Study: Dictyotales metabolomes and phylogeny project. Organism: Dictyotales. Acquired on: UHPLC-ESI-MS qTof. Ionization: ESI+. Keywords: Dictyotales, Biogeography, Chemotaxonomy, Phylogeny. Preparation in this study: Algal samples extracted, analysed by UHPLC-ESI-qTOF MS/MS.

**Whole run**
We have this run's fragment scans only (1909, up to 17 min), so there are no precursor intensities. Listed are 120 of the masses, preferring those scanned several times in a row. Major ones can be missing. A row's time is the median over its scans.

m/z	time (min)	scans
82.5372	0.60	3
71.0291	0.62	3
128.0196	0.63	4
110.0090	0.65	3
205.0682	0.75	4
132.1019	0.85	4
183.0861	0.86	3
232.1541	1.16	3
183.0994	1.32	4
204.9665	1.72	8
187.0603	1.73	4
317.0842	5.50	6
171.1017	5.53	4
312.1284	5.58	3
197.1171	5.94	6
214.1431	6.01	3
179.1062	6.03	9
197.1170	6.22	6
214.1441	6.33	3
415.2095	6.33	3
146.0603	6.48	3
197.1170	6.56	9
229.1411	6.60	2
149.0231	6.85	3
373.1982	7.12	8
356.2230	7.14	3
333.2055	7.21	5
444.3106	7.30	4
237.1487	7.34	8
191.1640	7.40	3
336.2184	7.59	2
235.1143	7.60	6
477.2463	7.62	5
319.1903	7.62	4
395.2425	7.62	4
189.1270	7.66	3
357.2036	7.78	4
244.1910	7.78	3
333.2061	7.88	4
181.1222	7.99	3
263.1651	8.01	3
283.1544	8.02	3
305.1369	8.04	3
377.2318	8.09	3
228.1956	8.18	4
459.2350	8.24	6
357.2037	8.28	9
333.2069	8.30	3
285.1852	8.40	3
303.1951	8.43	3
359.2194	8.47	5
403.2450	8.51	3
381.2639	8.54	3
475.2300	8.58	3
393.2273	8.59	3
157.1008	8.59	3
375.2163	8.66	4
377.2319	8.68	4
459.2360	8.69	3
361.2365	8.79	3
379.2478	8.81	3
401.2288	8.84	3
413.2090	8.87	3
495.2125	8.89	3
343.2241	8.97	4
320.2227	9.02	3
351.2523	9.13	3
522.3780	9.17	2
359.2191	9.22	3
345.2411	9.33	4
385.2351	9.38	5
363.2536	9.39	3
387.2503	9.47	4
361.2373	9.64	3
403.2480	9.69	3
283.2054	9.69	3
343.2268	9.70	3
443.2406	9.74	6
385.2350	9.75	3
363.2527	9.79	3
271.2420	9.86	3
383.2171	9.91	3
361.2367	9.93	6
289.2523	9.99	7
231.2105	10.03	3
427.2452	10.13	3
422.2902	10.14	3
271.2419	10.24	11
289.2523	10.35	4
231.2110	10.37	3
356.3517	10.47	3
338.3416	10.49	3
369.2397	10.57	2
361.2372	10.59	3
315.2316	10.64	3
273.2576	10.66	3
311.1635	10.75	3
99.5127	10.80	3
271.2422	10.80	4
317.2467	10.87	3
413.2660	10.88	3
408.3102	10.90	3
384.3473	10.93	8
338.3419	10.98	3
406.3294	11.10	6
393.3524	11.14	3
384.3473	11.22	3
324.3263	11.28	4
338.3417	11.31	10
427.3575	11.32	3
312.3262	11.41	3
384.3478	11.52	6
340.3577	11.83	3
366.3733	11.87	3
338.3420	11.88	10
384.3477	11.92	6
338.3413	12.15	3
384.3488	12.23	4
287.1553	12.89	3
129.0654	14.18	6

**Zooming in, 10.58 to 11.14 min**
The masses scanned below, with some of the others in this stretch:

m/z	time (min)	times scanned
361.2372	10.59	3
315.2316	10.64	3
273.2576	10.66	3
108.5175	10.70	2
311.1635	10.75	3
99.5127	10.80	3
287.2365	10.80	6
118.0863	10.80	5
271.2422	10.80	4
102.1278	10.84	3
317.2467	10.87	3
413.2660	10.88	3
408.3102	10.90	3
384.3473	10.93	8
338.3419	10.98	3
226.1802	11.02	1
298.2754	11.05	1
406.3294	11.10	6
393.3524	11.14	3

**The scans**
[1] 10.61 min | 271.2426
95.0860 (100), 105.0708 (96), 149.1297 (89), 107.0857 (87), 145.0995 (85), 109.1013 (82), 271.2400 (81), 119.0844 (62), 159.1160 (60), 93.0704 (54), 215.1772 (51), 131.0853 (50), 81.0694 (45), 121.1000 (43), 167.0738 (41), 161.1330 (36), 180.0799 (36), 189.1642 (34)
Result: Low-mass fragments fit 161.1330 C12H17+, 159.1160 C12H15+, 131.0853 C10H11+, 109.1013 C8H13+, 107.0857 C8H11+, 95.0860 C7H11+, 93.0704 C7H9+, 81.0694 C6H9+. Formula: undetermined. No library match.

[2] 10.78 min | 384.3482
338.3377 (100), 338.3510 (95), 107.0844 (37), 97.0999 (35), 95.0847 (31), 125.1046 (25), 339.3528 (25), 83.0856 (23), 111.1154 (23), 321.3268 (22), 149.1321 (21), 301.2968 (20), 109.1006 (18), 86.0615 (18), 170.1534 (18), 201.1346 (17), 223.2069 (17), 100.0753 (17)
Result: Ion formula C23H46NO3+; adduct and structure open. This scan alone may not settle the call.

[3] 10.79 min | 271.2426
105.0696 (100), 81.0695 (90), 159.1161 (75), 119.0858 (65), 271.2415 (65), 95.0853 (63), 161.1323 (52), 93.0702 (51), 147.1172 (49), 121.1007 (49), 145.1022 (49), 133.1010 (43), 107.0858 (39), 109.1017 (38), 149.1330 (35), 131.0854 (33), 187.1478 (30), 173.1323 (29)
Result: Ion formula C20H31+; adduct and structure open.
Peak assignments:
  187.1478 C14H19+ (loss of C6H12)
  173.1323 C13H17+ (loss of C7H14)
  161.1323 C12H17+
  159.1161 C12H15+
  149.1330 C11H17+
  147.1172 C11H15+
  133.1010 C10H13+
  131.0854 C10H11+
  121.1007 C9H13+
  119.0858 C9H11+
  109.1017 C8H13+
  107.0858 C8H11+
  105.0696 C8H9+
  95.0853 C7H11+
  93.0702 C7H9+
  81.0695 C6H9+

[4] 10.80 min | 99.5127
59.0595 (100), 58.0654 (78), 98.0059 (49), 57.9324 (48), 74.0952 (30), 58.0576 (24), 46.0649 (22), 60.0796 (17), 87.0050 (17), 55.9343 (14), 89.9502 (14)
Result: Formula: undetermined. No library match.

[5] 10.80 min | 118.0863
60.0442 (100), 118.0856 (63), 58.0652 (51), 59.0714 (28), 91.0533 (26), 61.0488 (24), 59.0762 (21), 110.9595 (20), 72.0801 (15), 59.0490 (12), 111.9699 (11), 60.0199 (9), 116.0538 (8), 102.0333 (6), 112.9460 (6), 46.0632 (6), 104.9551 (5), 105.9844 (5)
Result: Ion formula C5H12NO2+; adduct and structure open.
Peak assignments:
  118.0856 C5H12NO2+ (precursor)
  72.0801 C4H10N+ (loss of CH2O2)
  60.0442 C2H6NO+ (loss of C3H6O)
  59.0490 C3H7O+ (loss of C2H5NO)
  58.0652 C3H8N+ (loss of C2H4O2)

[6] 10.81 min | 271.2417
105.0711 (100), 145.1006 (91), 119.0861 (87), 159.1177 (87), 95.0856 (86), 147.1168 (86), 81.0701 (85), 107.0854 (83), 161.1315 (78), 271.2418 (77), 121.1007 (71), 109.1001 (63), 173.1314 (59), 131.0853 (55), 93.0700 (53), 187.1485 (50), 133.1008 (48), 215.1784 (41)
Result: Ion formula C20H31+; adduct and structure open.
Peak assignments:
  271.2418 C20H31+ (precursor)
  215.1784 C16H23+ (loss of C4H8)
  187.1485 C14H19+ (loss of C6H12)
  173.1314 C13H17+ (loss of C7H14)
  161.1315 C12H17+
  159.1177 C12H15+
  147.1168 C11H15+
  145.1006 C11H13+
  133.1008 C10H13+
  131.0853 C10H11+
  121.1007 C9H13+
  119.0861 C9H11+
  107.0854 C8H11+
  95.0856 C7H11+
  93.0700 C7H9+
  81.0701 C6H9+

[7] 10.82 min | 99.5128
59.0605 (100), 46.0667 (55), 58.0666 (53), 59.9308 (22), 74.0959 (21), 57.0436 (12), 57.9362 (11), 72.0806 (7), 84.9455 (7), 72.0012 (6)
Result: Formula: undetermined. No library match.

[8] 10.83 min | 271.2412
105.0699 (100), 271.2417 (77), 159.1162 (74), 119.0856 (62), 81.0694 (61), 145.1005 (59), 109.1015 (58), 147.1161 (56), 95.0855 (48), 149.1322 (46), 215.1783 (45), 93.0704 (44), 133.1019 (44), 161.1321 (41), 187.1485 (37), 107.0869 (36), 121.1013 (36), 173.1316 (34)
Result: Ion formula C20H31+; adduct and structure open.
Peak assignments:
  271.2417 C20H31+ (precursor)
  215.1783 C16H23+ (loss of C4H8)
  187.1485 C14H19+ (loss of C6H12)
  173.1316 C13H17+ (loss of C7H14)
  161.1321 C12H17+
  159.1162 C12H15+
  149.1322 C11H17+
  147.1161 C11H15+
  145.1005 C11H13+
  133.1019 C10H13+
  121.1013 C9H13+
  119.0856 C9H11+
  109.1015 C8H13+
  105.0699 C8H9+
  95.0855 C7H11+
  93.0704 C7H9+
  81.0694 C6H9+

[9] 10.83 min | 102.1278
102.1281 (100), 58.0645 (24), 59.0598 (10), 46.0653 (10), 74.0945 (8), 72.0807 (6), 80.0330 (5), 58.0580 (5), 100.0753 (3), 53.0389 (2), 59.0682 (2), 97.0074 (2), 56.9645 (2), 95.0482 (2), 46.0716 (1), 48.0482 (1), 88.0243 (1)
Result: [M+H]+ of C6H15N; best candidate, uncertain: Triethylamine, CCN(CC)CC. Likely class: Organonitrogen compounds. This scan alone may not settle the call.
Chance of each structure for C6H15N [M+H]+:
  Triethylamine, CCN(CC)CC (0.63)
  not listed (0.37)
Peak assignments:
  102.1281 C6H16N+ (precursor)
  72.0807 C4H10N+ (loss of C2H6)
  58.0645 C3H8N+ (loss of C3H8)
  46.0653 C2H8N+ (loss of C4H8)

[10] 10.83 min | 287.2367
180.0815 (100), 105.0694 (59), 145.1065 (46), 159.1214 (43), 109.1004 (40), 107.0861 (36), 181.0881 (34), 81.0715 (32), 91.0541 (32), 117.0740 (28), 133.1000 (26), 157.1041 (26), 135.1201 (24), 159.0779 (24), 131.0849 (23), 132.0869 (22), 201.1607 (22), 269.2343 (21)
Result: Ion formula C20H31O+; adduct and structure open. Much of the strong signal is not assigned to this ion.

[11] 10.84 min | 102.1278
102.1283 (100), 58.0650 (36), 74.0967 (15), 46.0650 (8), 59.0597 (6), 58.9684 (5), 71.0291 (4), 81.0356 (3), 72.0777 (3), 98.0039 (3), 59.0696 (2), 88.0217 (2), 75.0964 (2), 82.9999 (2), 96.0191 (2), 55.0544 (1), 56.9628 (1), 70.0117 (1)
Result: [M+H]+ of C6H15N; best candidate, uncertain: Triethylamine, CCN(CC)CC. Likely class: Organonitrogen compounds. This scan alone may not settle the call.
Chance of each structure for C6H15N [M+H]+:
  Triethylamine, CCN(CC)CC (0.63)
  not listed (0.37)
Peak assignments:
  102.1283 C6H16N+ (precursor)
  74.0967 C4H12N+ (loss of C2H4)
  58.0650 C3H8N+ (loss of C3H8)
  46.0650 C2H8N+ (loss of C4H8)

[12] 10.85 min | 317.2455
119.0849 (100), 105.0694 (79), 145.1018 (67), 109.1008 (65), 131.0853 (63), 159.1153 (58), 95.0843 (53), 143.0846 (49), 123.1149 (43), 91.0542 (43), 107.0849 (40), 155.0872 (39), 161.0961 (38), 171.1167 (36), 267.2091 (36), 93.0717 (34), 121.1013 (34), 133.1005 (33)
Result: Ion formula C21H33O2+; adduct and structure open.
Peak assignments:
  267.2091 C20H27+
  171.1167 C13H15+
  161.0961 C11H13O+
  145.1018 C11H13+
  143.0846 C11H11+
  133.1005 C10H13+
  131.0853 C10H11+
  121.1013 C9H13+
  119.0849 C9H11+
  109.1008 C8H13+
  107.0849 C8H11+
  105.0694 C8H9+
  91.0542 C7H7+

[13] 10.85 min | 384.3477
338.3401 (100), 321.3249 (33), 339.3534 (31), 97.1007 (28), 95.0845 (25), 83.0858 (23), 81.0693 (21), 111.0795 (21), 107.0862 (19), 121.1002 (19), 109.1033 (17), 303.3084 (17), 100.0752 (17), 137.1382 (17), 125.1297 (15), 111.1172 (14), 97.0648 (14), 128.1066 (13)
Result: Ion formula C23H46NO3+; adduct and structure open.
Peak assignments:
  338.3401 C22H44NO+ (loss of CH2O2)
  128.1066 C7H14NO+
  121.1002 C9H13+
  111.1172 C8H15+
  111.0795 C7H11O+
  107.0862 C8H11+
  100.0752 C5H10NO+
  97.1007 C7H13+
  97.0648 C6H9O+
  95.0845 C7H11+
  83.0858 C6H11+
  81.0693 C6H9+

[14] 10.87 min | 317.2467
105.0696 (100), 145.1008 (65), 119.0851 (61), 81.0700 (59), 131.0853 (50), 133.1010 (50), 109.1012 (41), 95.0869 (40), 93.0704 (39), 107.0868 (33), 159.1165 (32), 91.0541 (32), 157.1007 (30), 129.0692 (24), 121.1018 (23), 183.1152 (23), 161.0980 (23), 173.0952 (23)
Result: Ion formula C21H33O2+; adduct and structure open.
Peak assignments:
  173.0952 C12H13O+
  159.1165 C12H15+
  157.1007 C12H13+
  145.1008 C11H13+
  133.1010 C10H13+
  131.0853 C10H11+
  129.0692 C10H9+
  121.1018 C9H13+
  119.0851 C9H11+
  109.1012 C8H13+
  105.0696 C8H9+
  93.0704 C7H9+
  91.0541 C7H7+
  81.0700 C6H9+

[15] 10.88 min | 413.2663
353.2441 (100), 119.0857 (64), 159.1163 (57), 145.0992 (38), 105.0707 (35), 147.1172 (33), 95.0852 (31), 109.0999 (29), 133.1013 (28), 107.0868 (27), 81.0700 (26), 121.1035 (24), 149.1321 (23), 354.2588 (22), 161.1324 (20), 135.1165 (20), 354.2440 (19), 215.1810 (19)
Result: Low-mass fragments fit 161.1324 C12H17+, 159.1163 C12H15+, 149.1321 C11H17+, 147.1172 C11H15+, 135.1165 C10H15+, 133.1013 C10H13+, 119.0857 C9H11+, 105.0707 C8H9+, 95.0852 C7H11+, 81.0700 C6H9+. Formula: undetermined. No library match.

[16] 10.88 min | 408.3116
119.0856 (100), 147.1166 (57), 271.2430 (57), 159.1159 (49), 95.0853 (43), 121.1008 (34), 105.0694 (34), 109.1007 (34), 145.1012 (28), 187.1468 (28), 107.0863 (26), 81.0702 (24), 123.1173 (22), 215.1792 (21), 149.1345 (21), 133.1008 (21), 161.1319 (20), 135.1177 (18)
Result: C24H42NO4+; most likely C24H38O4 as [M+NH4]+. No structure assigned.
Peak assignments:
  271.2430 C20H31+
  215.1792 C16H23+
  161.1319 C12H17+
  159.1159 C12H15+
  147.1166 C11H15+
  145.1012 C11H13+
  135.1177 C10H15+
  133.1008 C10H13+
  123.1173 C9H15+
  121.1008 C9H13+
  119.0856 C9H11+
  109.1007 C8H13+
  107.0863 C8H11+
  105.0694 C8H9+
  95.0853 C7H11+
  81.0702 C6H9+

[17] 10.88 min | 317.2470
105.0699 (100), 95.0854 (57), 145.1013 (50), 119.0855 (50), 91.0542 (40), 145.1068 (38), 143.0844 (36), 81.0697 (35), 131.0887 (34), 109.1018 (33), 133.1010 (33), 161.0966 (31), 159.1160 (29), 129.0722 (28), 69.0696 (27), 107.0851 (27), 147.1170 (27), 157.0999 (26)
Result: Ion formula C21H33O2+; adduct and structure open.
Peak assignments:
  161.0966 C11H13O+
  159.1160 C12H15+
  147.1170 C11H15+
  145.1013 C11H13+
  133.1010 C10H13+
  119.0855 C9H11+
  109.1018 C8H13+
  107.0851 C8H11+
  105.0699 C8H9+
  95.0854 C7H11+
  91.0542 C7H7+
  81.0697 C6H9+
  69.0696 C5H9+

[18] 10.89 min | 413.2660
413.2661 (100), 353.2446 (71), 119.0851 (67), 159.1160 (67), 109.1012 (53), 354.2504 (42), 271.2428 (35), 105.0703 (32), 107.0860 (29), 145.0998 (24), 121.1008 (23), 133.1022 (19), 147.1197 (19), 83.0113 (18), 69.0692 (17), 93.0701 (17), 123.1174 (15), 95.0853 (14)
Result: Appears at about the same time as scan 16, and together they fit one molecule, C24H38O4, as [M+NH4]+ there and [M+Na]+ here. So this ion is probably C24H38NaO4+.
Peak assignments:
  413.2661 C24H38NaO4+ (precursor)
  353.2446 C22H34NaO2+ (loss of C2H4O2)
  271.2428 C20H31+
  159.1160 C12H15+
  123.1174 C9H15+
  121.1008 C9H13+
  119.0851 C9H11+
  109.1012 C8H13+
  107.0860 C8H11+
  105.0703 C8H9+
  95.0853 C7H11+
  93.0701 C7H9+
  83.0113 C2H4NaO2+
  69.0692 C5H9+

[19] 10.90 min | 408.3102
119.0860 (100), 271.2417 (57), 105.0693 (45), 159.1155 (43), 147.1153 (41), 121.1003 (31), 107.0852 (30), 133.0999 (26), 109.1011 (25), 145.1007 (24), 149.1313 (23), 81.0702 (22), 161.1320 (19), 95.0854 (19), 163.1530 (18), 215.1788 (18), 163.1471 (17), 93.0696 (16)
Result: C24H42NO4+; most likely C24H38O4 as [M+NH4]+. No structure assigned. Likely class: Prenol lipids.
Peak assignments:
  271.2417 C20H31+
  215.1788 C16H23+
  161.1320 C12H17+
  145.1007 C11H13+
  121.1003 C9H13+
  119.0860 C9H11+
  109.1011 C8H13+
  107.0852 C8H11+
  105.0693 C8H9+
  95.0854 C7H11+
  93.0696 C7H9+
  81.0702 C6H9+

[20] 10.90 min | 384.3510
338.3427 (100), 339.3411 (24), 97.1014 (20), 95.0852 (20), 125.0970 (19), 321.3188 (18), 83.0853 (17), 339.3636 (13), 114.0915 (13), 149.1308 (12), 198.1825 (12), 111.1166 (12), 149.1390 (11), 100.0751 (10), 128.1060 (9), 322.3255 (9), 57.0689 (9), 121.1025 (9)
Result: Low-mass fragments fit 149.1390 C5H17N4O+, 125.0970 C8H13O+, 114.0915 C6H12NO+, 111.1166 C8H15+, 97.1014 C7H13+, 95.0852 C7H11+, 83.0853 C6H11+. Formula: undetermined. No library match.

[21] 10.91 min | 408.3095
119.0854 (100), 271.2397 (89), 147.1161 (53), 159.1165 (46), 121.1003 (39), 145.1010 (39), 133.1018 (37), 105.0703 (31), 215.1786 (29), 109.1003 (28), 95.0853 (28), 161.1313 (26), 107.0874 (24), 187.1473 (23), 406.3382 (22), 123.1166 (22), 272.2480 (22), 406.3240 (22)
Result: C24H42NO4+; most likely C24H38O4 as [M+NH4]+. No structure assigned. Likely class: Prenol lipids.
Peak assignments:
  215.1786 C16H23+
  187.1473 C14H19+
  159.1165 C12H15+
  147.1161 C11H15+
  145.1010 C11H13+
  133.1018 C10H13+
  123.1166 C9H15+
  121.1003 C9H13+
  119.0854 C9H11+
  109.1003 C8H13+
  105.0703 C8H9+
  95.0853 C7H11+

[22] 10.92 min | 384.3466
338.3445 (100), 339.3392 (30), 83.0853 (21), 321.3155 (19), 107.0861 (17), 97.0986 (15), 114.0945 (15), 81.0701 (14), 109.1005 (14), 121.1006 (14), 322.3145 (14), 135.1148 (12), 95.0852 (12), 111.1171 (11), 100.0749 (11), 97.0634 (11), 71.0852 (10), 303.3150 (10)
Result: C23H46NO3+; most likely C23H45NO3 as [M+H]+. No structure assigned.

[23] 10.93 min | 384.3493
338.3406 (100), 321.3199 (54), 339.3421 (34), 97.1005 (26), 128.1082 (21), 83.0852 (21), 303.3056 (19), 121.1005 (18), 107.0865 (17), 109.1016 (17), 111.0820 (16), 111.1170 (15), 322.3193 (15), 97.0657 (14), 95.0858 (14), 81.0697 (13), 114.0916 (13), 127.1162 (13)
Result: Low-mass fragments fit 121.1005 C9H13+, 114.0916 C6H12NO+, 111.1170 C8H15+, 109.1016 C8H13+, 97.1005 C7H13+, 95.0858 C7H11+, 83.0852 C6H11+, 81.0697 C6H9+. Formula: undetermined. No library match.

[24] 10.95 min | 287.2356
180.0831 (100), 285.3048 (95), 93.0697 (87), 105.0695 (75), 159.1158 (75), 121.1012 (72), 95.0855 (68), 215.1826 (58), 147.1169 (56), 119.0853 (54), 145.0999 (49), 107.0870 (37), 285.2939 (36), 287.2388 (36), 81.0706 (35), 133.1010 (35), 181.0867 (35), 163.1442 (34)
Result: Ion formula C20H31O+; adduct and structure open.

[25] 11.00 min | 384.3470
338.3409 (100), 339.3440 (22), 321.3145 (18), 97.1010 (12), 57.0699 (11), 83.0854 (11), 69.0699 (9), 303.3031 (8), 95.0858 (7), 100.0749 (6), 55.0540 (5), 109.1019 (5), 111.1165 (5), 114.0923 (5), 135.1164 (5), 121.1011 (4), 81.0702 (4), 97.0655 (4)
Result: C23H46NO3+; most likely C23H45NO3 as [M+H]+. No structure assigned.
Peak assignments:
  338.3409 C22H44NO+ (loss of CH2O2)
  321.3145 C22H41O+ (loss of CH5NO2)
  303.3031 C22H39+
  135.1164 C10H15+
  121.1011 C9H13+
  114.0923 C6H12NO+
  111.1165 C8H15+
  109.1019 C8H13+
  100.0749 C5H10NO+
  97.1010 C7H13+
  95.0858 C7H11+
  83.0854 C6H11+
  81.0702 C6H9+
  69.0699 C5H9+
  57.0699 C4H9+
  55.0540 C4H7+

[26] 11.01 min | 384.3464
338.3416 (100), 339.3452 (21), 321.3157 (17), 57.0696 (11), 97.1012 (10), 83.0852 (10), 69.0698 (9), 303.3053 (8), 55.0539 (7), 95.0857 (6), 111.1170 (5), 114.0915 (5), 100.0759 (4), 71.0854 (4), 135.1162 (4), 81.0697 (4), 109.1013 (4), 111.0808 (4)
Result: C23H46NO3+; most likely C23H45NO3 as [M+H]+. No structure assigned. Likely class: Fatty Acyls.
Peak assignments:
  338.3416 C22H44NO+ (loss of CH2O2)
  321.3157 C22H41O+ (loss of CH5NO2)
  303.3053 C22H39+
  135.1162 C10H15+
  114.0915 C6H12NO+
  111.1170 C8H15+
  100.0759 C5H10NO+
  97.1012 C7H13+
  95.0857 C7H11+
  83.0852 C6H11+
  81.0697 C6H9+
  71.0854 C5H11+
  69.0698 C5H9+
  57.0696 C4H9+
  55.0539 C4H7+

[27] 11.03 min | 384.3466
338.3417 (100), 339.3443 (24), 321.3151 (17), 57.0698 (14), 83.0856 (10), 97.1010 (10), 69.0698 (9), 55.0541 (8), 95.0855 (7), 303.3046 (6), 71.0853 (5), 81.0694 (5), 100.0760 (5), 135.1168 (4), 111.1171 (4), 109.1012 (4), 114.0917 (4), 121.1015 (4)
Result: C23H46NO3+; most likely C23H45NO3 as [M+H]+. No structure assigned. Likely class: Fatty Acyls.
Peak assignments:
  338.3417 C22H44NO+ (loss of CH2O2)
  321.3151 C22H41O+ (loss of CH5NO2)
  303.3046 C22H39+
  135.1168 C10H15+
  114.0917 C6H12NO+
  111.1171 C8H15+
  109.1012 C8H13+
  100.0760 C5H10NO+
  97.1010 C7H13+
  95.0855 C7H11+
  83.0856 C6H11+
  81.0694 C6H9+
  71.0853 C5H11+
  69.0698 C5H9+
  57.0698 C4H9+
  55.0541 C4H7+

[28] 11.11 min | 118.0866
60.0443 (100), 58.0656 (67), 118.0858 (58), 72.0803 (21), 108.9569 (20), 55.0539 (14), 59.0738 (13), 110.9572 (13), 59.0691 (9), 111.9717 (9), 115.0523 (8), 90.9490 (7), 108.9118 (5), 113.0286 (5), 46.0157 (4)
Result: Ion formula C5H12NO2+; adduct and structure open.
Peak assignments:
  118.0858 C5H12NO2+ (precursor)
  72.0803 C4H10N+ (loss of CH2O2)
  60.0443 C2H6NO+ (loss of C3H6O)
  58.0656 C3H8N+ (loss of C2H4O2)
  55.0539 C4H7+ (loss of CH5NO2)

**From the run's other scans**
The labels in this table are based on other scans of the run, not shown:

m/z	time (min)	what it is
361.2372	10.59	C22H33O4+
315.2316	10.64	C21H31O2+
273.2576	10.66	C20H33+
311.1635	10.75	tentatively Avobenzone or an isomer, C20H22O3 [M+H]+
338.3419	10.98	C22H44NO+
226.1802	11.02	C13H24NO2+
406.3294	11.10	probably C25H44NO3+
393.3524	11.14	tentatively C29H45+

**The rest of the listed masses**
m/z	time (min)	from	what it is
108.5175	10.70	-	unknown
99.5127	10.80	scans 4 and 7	unknown
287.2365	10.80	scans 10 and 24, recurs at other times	probably C20H31O+ (the spectrum may be mixed) (perhaps background, or a peak's tail)
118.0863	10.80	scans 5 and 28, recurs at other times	C5H12NO2+ (perhaps background, or a peak's tail)
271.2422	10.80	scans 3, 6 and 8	C20H31+
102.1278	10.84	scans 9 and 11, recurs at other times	tentatively Triethylamine, C6H15N [M+H]+, usually a lab contaminant (perhaps background, or a peak's tail)
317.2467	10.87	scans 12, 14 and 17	C21H33O2+
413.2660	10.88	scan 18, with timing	probably [M+Na]+ of the molecule that gives 408.3102 (C24H38O4)
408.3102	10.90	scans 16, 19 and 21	probably C24H38O4 [M+NH4]+
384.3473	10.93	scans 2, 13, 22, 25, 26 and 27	probably C23H45NO3 [M+H]+
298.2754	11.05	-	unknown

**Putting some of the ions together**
- At 10.90 min, 2 masses probably come from one molecule, C24H38O4: 408.3102 [M+NH4]+ and 413.2660 [M+Na]+.